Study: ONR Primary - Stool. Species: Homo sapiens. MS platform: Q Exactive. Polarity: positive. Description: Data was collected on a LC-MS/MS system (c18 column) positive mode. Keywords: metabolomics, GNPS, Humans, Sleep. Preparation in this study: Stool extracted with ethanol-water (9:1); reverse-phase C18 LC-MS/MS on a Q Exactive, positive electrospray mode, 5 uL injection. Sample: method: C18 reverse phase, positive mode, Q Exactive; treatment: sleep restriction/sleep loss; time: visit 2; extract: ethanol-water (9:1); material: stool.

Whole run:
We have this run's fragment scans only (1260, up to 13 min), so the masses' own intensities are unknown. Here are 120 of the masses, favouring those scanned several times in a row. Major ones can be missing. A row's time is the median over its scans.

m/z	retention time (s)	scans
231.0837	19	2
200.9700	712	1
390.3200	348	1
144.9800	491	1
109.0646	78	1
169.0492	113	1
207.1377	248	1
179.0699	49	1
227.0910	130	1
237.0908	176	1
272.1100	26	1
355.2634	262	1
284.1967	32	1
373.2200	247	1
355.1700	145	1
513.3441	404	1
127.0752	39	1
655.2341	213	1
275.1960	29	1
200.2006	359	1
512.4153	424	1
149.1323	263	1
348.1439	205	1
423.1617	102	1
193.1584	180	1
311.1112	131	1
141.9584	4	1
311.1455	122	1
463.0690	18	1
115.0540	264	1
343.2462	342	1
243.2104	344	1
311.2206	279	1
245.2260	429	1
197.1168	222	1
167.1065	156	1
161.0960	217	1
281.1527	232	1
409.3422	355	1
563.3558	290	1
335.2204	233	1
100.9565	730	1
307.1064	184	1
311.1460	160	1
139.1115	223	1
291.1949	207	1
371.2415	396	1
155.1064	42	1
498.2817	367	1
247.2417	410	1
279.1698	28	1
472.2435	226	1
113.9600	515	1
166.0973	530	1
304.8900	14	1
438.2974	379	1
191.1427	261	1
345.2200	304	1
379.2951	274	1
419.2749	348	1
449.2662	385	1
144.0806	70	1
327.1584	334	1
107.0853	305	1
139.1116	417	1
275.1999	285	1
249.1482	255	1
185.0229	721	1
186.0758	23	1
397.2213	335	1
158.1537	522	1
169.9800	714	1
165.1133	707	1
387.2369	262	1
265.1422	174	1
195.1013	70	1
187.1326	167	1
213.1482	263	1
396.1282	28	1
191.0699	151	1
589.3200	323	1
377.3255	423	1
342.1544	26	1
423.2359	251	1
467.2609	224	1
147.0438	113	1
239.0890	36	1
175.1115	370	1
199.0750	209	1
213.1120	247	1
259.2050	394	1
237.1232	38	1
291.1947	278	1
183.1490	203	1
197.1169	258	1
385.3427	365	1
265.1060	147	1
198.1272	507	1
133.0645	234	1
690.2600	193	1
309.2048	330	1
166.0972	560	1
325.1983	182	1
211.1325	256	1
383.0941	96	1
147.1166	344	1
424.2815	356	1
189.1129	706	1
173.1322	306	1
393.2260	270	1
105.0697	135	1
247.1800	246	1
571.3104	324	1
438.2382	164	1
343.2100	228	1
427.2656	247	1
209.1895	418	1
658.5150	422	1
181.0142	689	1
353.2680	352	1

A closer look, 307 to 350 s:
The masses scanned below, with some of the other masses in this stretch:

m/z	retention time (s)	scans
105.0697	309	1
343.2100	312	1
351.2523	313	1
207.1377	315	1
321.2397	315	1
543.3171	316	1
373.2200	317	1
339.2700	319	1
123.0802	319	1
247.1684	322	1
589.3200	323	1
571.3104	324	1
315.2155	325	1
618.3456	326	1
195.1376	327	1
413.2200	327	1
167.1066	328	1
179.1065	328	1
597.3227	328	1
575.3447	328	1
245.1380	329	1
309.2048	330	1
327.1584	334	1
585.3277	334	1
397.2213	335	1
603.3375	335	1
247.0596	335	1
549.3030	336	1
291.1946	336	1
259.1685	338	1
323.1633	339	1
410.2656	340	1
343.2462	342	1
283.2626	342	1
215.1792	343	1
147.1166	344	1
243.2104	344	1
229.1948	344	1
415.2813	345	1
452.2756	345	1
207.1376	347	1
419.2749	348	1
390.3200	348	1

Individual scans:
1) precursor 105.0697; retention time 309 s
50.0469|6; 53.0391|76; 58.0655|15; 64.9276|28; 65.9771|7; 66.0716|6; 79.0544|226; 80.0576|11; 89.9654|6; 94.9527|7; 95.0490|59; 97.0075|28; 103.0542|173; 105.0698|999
C8H9+; most likely C8H10O as [M+H-H2O]+. No structure assigned. This scan alone may not settle the call.
Annotated peaks: 53.0391 = C4H5+ (C4H4 lost); 79.0544 = C6H7+ (C2H2 lost); 105.0698 = C8H9+ precursor
Candidates for C8H10O [M+H-H2O]+, with the chance of each: 2-Phenylethanol, OCCc1ccccc1, p=0.12; 1-Phenylethanol, CC(O)c1ccccc1, p=0.03; 2-Ethylphenol, CCc1ccccc1O, p=0.03; 4-Methylbenzyl alcohol, Cc1ccc(CO)cc1, p=0.03; 4-Ethylphenol, CCc1ccc(O)cc1, p=0.03; something else, p=0.76

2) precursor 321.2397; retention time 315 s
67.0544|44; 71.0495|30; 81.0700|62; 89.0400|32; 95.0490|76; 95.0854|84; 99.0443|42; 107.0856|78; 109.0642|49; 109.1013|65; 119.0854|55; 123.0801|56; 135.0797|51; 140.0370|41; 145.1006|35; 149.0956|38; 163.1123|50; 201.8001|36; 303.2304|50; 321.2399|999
Tentative composition C18H34NaO3+. Another ion of the same compound would help confirm this.
Annotated peaks: 67.0544 = C5H7+; 71.0495 = C4H7O+; 81.0700 = C6H9+; 95.0490 = C6H7O+; 95.0854 = C7H11+; 99.0443 = C5H7O2+; 107.0856 = C8H11+; 109.0642 = C7H9O+; 109.1013 = C8H13+; 119.0854 = C9H11+; 123.0801 = C8H11O+; 135.0797 = C9H11O+; 145.1006 = C11H13+; 149.0956 = C10H13O+; 163.1123 = C11H15O+; 321.2399 = C18H34NaO3+ precursor

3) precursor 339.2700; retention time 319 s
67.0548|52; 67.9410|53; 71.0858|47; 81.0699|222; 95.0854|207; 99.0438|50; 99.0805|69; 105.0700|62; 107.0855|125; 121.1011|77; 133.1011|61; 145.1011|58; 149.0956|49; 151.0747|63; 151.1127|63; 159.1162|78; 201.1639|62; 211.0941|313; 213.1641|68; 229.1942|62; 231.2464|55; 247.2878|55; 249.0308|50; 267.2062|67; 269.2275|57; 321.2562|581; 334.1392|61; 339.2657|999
Small ions: 145.1011 C11H13+, 133.1011 C10H13+, 121.1011 C9H13+, 107.0855 C8H11+, 105.0700 C8H9+, 99.0805 C6H11O+, 99.0438 C5H7O2+, 95.0854 C7H11+, 81.0699 C6H9+, 71.0858 C5H11+.

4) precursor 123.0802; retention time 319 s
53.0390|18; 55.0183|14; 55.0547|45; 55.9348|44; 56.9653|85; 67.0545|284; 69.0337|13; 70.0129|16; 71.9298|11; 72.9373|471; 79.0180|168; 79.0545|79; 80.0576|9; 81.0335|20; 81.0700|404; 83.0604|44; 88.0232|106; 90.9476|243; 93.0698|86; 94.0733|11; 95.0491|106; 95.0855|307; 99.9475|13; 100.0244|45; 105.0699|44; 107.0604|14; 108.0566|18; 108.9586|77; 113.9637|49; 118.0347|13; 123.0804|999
C8H11O+; most likely C8H10O as [M+H]+. No structure assigned.
Annotated peaks: 55.0547 = C4H7+ (C4H4O lost); 67.0545 = C5H7+ (C3H4O lost); 79.0180 = C5H3O+ (C3H8 lost); 79.0545 = C6H7+ (C2H4O lost); 81.0335 = C5H5O+ (C3H6 lost); 81.0700 = C6H9+ (C2H2O lost); 93.0698 = C7H9+ (CH2O lost); 95.0491 = C6H7O+ (C2H4 lost); 95.0855 = C7H11+ (CO lost); 105.0699 = C8H9+ (H2O lost); 123.0804 = C8H11O+ precursor

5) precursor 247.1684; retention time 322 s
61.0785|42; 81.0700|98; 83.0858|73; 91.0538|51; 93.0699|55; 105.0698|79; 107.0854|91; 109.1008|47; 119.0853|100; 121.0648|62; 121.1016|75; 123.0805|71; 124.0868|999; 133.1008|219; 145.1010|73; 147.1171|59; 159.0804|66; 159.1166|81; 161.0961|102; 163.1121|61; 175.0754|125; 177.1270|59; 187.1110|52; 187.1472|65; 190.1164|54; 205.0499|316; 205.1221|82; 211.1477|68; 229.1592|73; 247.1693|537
Tentative composition C16H23O2+.

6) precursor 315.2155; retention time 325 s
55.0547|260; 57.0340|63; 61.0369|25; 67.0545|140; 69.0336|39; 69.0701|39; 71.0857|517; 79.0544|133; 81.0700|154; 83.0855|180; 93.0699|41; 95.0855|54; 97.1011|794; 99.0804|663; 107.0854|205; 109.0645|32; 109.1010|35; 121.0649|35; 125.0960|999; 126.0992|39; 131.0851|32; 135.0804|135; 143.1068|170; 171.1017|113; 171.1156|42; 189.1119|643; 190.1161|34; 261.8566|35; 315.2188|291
Tentative composition C17H31O5+.
Annotated peaks: 55.0547 = C4H7+; 57.0340 = C3H5O+; 67.0545 = C5H7+; 71.0857 = C5H11+; 79.0544 = C6H7+; 81.0700 = C6H9+; 83.0855 = C6H11+; 93.0699 = C7H9+; 95.0855 = C7H11+; 97.1011 = C7H13+; 99.0804 = C6H11O+; 107.0854 = C8H11+; 125.0960 = C8H13O+ (C9H18O4 lost); 135.0804 = C9H11O+; 143.1068 = C8H15O2+ (C9H16O3 lost); 171.1017 = C9H15O3+ (C8H16O2 lost); 189.1119 = C9H17O4+ (C8H14O lost); 315.2188 = C17H31O5+ precursor

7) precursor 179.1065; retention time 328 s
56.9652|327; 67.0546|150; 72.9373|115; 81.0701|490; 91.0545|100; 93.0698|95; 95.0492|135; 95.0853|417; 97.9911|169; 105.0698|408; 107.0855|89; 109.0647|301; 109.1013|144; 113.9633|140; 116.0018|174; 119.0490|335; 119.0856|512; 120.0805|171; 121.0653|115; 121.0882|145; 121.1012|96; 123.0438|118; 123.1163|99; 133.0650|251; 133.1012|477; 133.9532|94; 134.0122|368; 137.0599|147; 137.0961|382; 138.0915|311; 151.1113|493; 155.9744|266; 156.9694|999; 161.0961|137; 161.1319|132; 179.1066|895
Precursor loses CO to 151.1113, C2H2O to 137.0961, CH2O2 to 133.1012, C2H4O2 to 119.0856. Small ions: 151.1113 C10H15O+, 138.0915 C8H12NO+, 137.0961 C9H13O+, 137.0599 C8H9O2+, 133.1012 C10H13+, 123.1163 C9H15+, 123.0438 C7H7O2+, 121.1012 C9H13+, 121.0653 C8H9O+, 120.0805 C8H10N+, 119.0856 C9H11+, 109.1013 C8H13+, 109.0647 C7H9O+, 107.0855 C8H11+, 105.0698 C8H9+, 95.0853 C7H11+, 95.0492 C6H7O+, 93.0698 C7H9+, 91.0545 C7H7+, 81.0701 C6H9+, 67.0546 C5H7+.

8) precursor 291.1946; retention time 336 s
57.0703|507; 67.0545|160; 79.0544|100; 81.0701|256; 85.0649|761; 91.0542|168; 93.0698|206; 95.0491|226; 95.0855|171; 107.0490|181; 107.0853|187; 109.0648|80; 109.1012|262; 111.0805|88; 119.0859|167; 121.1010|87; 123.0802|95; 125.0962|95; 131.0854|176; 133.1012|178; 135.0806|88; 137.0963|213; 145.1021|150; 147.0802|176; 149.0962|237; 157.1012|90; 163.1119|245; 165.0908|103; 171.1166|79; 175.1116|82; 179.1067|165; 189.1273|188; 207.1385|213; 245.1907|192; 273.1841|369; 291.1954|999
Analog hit: FA 18:4 | [M+H]+ | delta +13.9793 | +O -H2. Ion C18H27O3+, neutral C18H26O3. The formula is firmer than the structure.
Annotated peaks: 57.0703 = C4H9+; 67.0545 = C5H7+; 79.0544 = C6H7+; 81.0701 = C6H9+; 85.0649 = C5H9O+; 91.0542 = C7H7+; 93.0698 = C7H9+ (C11H18O3 lost); 95.0491 = C6H7O+ (C12H20O2 lost); 95.0855 = C7H11+ (C11H16O3 lost); 107.0490 = C7H7O+ (C11H20O2 lost); 107.0853 = C8H11+ (C10H16O3 lost); 109.0648 = C7H9O+ (C11H18O2 lost); 109.1012 = C8H13+ (C10H14O3 lost); 111.0805 = C7H11O+ (C11H16O2 lost); 119.0859 = C9H11+ (C9H16O3 lost); 121.1010 = C9H13+ (C9H14O3 lost); 123.0802 = C8H11O+ (C10H16O2 lost); 131.0854 = C10H11+ (C8H16O3 lost); 133.1012 = C10H13+ (C8H14O3 lost); 135.0806 = C9H11O+ (C9H16O2 lost); 137.0963 = C9H13O+ (C9H14O2 lost); 147.0802 = C10H11O+ (C8H16O2 lost); 149.0962 = C10H13O+ (C8H14O2 lost); 157.1012 = C12H13+ (C6H14O3 lost); 163.1119 = C11H15O+ (C7H12O2 lost); 165.0908 = C10H13O2+ (C8H14O lost); 171.1166 = C13H15+ (C5H12O3 lost); 175.1116 = C12H15O+ (C6H12O2 lost); 179.1067 = C11H15O2+ (C7H12O lost); 189.1273 = C13H17O+ (C5H10O2 lost); 207.1385 = C13H19O2+ (C5H8O lost); 273.1841 = C18H25O2+ (H2O lost); 291.1954 = C18H27O3+ precursor

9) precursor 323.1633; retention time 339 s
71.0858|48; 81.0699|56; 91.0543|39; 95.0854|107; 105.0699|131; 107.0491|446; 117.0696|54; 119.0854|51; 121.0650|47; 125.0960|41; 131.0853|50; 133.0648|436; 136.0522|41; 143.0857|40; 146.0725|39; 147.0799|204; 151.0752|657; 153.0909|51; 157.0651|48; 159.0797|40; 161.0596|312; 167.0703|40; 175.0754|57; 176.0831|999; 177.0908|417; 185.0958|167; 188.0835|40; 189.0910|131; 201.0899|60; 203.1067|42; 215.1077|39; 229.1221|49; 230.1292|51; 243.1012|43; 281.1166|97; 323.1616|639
Formula candidates: C21H23O3+, score 0.90. Assuming C21H23O3+: peaks explained: 281.1166 C18H17O3+, 243.1012 C15H15O3+, 229.1221 C15H17O2+, 203.1067 C13H15O2+, 201.0899 C13H13O2+, 189.0910 C12H13O2+, 185.0958 C13H13O+, 177.0908 C11H13O2+, 175.0754 C11H11O2+, 161.0596 C10H9O2+, 159.0797 C11H11O+, 157.0651 C11H9O+, 153.0909 C9H13O2+, 151.0752 C9H11O2+, 147.0799 C10H11O+, 143.0857 C11H11+, 133.0648 C9H9O+, 131.0853 C10H11+, 125.0960 C8H13O+, 121.0650 C8H9O+, 119.0854 C9H11+, 117.0696 C9H9+, 107.0491 C7H7O+, 105.0699 C8H9+, 95.0854 C7H11+, 81.0699 C6H9+, 71.0858 C5H11+.

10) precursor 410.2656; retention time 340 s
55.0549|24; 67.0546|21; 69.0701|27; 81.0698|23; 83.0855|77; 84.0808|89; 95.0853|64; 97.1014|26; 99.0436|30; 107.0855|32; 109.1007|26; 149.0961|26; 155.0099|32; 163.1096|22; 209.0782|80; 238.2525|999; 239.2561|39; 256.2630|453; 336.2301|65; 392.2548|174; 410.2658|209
[M+H]+ of LPE O-14:1, C19H40NO6P.
Annotated peaks: 83.0855 = C6H11+; 84.0808 = C5H10N+; 95.0853 = C7H11+; 238.2525 = C16H32N+ (C3H9O6P lost); 256.2630 = C16H34NO+ (C3H7O5P lost); 336.2301 = C16H35NO4P+ (C3H6O2 lost); 392.2548 = C19H39NO5P+ (H2O lost); 410.2658 = C19H41NO6P+ precursor

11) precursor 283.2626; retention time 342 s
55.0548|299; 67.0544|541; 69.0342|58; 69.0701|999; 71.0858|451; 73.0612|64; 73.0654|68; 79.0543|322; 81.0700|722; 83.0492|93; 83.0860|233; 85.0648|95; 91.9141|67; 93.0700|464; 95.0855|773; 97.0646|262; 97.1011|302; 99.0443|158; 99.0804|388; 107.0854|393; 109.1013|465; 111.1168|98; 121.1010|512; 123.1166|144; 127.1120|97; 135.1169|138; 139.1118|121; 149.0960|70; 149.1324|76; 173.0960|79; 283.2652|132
C18H35O2+; most likely C18H34O2 as [M+H]+. No structure assigned.
Annotated peaks: 55.0548 = C4H7+; 67.0544 = C5H7+; 69.0342 = C4H5O+; 69.0701 = C5H9+; 71.0858 = C5H11+; 73.0654 = C4H9O+; 79.0543 = C6H7+; 81.0700 = C6H9+; 83.0492 = C5H7O+; 83.0860 = C6H11+; 85.0648 = C5H9O+ (C13H26O lost); 93.0700 = C7H9+; 95.0855 = C7H11+ (C11H24O2 lost); 97.0646 = C6H9O+ (C12H26O lost); 97.1011 = C7H13+ (C11H22O2 lost); 99.0443 = C5H7O2+ (C13H28 lost); 99.0804 = C6H11O+ (C12H24O lost); 107.0854 = C8H11+; 109.1013 = C8H13+ (C10H22O2 lost); 111.1168 = C8H15+ (C10H20O2 lost); 121.1010 = C9H13+; 123.1166 = C9H15+ (C9H20O2 lost); 127.1120 = C8H15O+ (C10H20O lost); 135.1169 = C10H15+; 139.1118 = C9H15O+ (C9H20O lost); 149.1324 = C11H17+; 283.2652 = C18H35O2+ precursor

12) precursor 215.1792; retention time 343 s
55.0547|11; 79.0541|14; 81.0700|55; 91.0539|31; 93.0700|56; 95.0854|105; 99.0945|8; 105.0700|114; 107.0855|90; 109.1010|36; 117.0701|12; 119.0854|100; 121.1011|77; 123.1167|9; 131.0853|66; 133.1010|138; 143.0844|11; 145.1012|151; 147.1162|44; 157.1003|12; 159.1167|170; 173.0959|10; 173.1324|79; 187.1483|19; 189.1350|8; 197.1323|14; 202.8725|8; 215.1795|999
Composition C16H23+; not identified further.
Annotated peaks: 55.0547 = C4H7+ (C12H16 lost); 79.0541 = C6H7+ (C10H16 lost); 81.0700 = C6H9+ (C10H14 lost); 91.0539 = C7H7+ (C9H16 lost); 93.0700 = C7H9+ (C9H14 lost); 95.0854 = C7H11+ (C9H12 lost); 105.0700 = C8H9+ (C8H14 lost); 107.0855 = C8H11+ (C8H12 lost); 109.1010 = C8H13+ (C8H10 lost); 117.0701 = C9H9+ (C7H14 lost); 119.0854 = C9H11+ (C7H12 lost); 121.1011 = C9H13+ (C7H10 lost); 123.1167 = C9H15+ (C7H8 lost); 131.0853 = C10H11+ (C6H12 lost); 133.1010 = C10H13+ (C6H10 lost); 145.1012 = C11H13+ (C5H10 lost); 147.1162 = C11H15+ (C5H8 lost); 157.1003 = C12H13+ (C4H10 lost); 159.1167 = C12H15+ (C4H8 lost); 173.1324 = C13H17+ (C3H6 lost); 187.1483 = C14H19+ (C2H4 lost); 215.1795 = C16H23+ precursor

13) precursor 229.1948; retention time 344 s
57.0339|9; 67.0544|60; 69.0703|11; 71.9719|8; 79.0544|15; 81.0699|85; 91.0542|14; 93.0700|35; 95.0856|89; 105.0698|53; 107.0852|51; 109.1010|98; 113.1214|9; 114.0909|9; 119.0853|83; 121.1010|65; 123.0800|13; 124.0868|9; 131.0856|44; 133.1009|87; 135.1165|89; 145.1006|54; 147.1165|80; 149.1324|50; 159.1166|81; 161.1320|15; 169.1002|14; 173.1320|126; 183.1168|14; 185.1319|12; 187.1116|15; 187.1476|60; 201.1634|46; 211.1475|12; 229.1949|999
Composition C17H25+; not identified further.
Annotated peaks: 67.0544 = C5H7+ (C12H18 lost); 69.0703 = C5H9+ (C12H16 lost); 79.0544 = C6H7+ (C11H18 lost); 81.0699 = C6H9+ (C11H16 lost); 91.0542 = C7H7+ (C10H18 lost); 93.0700 = C7H9+ (C10H16 lost); 95.0856 = C7H11+ (C10H14 lost); 105.0698 = C8H9+ (C9H16 lost); 107.0852 = C8H11+ (C9H14 lost); 109.1010 = C8H13+ (C9H12 lost); 119.0853 = C9H11+ (C8H14 lost); 121.1010 = C9H13+ (C8H12 lost); 131.0856 = C10H11+ (C7H14 lost); 133.1009 = C10H13+ (C7H12 lost); 135.1165 = C10H15+ (C7H10 lost); 145.1006 = C11H13+ (C6H12 lost); 147.1165 = C11H15+ (C6H10 lost); 149.1324 = C11H17+ (C6H8 lost); 159.1166 = C12H15+ (C5H10 lost); 161.1320 = C12H17+ (C5H8 lost); 173.1320 = C13H17+ (C4H8 lost); 185.1319 = C14H17+ (C3H8 lost); 187.1476 = C14H19+ (C3H6 lost); 201.1634 = C15H21+ (C2H4 lost); 229.1949 = C17H25+ precursor

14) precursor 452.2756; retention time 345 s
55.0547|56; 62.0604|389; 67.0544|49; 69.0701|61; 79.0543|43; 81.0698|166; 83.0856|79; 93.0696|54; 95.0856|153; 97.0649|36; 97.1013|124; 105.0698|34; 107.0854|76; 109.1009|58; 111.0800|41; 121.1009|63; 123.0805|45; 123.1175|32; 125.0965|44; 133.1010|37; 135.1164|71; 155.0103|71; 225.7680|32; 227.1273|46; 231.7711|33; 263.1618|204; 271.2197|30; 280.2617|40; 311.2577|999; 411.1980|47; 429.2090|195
[M+H]+ of LPE 16:1, C21H42NO7P (rule-based lipid annotation).
Annotated peaks: 55.0547 = C4H7+; 62.0604 = C2H8NO+; 67.0544 = C5H7+; 69.0701 = C5H9+; 79.0543 = C6H7+; 81.0698 = C6H9+; 83.0856 = C6H11+; 93.0696 = C7H9+; 95.0856 = C7H11+; 97.1013 = C7H13+; 107.0854 = C8H11+; 109.1009 = C8H13+; 111.0800 = C7H11O+; 121.1009 = C9H13+; 123.0805 = C8H11O+; 125.0965 = C8H13O+; 135.1164 = C10H15+; 155.0103 = C3H8O5P+; 227.1273 = C12H19O4+; 311.2577 = C19H35O3+ (C2H8NO4P lost)

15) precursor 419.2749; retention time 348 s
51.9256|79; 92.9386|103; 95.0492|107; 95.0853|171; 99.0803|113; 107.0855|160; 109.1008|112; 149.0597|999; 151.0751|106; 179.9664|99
Small ions: 109.1008 C8H13+, 107.0855 C8H11+, 99.0803 C6H11O+, 95.0853 C7H11+, 95.0492 C6H7O+.

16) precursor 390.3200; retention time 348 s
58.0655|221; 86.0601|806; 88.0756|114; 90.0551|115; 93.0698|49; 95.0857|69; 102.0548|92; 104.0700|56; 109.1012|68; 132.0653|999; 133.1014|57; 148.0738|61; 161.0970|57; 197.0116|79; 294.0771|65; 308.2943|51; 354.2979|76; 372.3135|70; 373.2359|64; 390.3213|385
C21H44NO5+; most likely C21H43NO5 as [M+H]+. No structure assigned.
Annotated peaks: 58.0655 = C3H8N+; 86.0601 = C4H8NO+; 88.0756 = C4H10NO+; 90.0551 = C3H8NO2+; 93.0698 = C7H9+; 95.0857 = C7H11+; 102.0548 = C4H8NO2+; 104.0700 = C4H10NO2+; 109.1012 = C8H13+; 132.0653 = C5H10NO3+; 133.1014 = C10H13+; 161.0970 = C11H13O+; 308.2943 = C20H38NO+; 390.3213 = C21H44NO5+ precursor

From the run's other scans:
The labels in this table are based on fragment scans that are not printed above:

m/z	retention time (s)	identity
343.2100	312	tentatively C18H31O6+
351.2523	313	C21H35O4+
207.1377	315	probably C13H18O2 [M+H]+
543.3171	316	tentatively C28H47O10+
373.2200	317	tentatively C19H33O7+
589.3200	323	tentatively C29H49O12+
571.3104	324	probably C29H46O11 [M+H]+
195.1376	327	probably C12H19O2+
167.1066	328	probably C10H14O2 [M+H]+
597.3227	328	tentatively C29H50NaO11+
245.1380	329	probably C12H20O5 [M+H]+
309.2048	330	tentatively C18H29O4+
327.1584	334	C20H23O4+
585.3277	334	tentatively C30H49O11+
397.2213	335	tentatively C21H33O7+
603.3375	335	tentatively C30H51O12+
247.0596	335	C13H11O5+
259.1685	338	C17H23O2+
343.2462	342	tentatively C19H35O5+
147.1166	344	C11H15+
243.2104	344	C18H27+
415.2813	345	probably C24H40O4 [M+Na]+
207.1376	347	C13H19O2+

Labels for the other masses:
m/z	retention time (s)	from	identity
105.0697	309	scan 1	probably C8H10O [M+H-H2O]+
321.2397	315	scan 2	tentatively C18H34NaO3+
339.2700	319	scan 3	unassigned
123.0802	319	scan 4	probably C8H10O [M+H]+
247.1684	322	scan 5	tentatively C16H23O2+
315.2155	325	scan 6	tentatively C17H31O5+
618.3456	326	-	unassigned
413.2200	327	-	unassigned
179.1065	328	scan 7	unassigned
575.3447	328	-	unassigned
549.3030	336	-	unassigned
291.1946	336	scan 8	probably C18H26O3 [M+H]+
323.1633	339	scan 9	unassigned
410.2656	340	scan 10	LPE O-14:1, C19H40NO6P [M+H]+
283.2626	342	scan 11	probably C18H34O2 [M+H]+
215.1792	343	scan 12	C16H23+
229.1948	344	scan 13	C17H25+
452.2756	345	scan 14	LPE 16:1, C21H42NO7P [M+H]+
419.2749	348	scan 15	unassigned
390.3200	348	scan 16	probably C21H43NO5 [M+H]+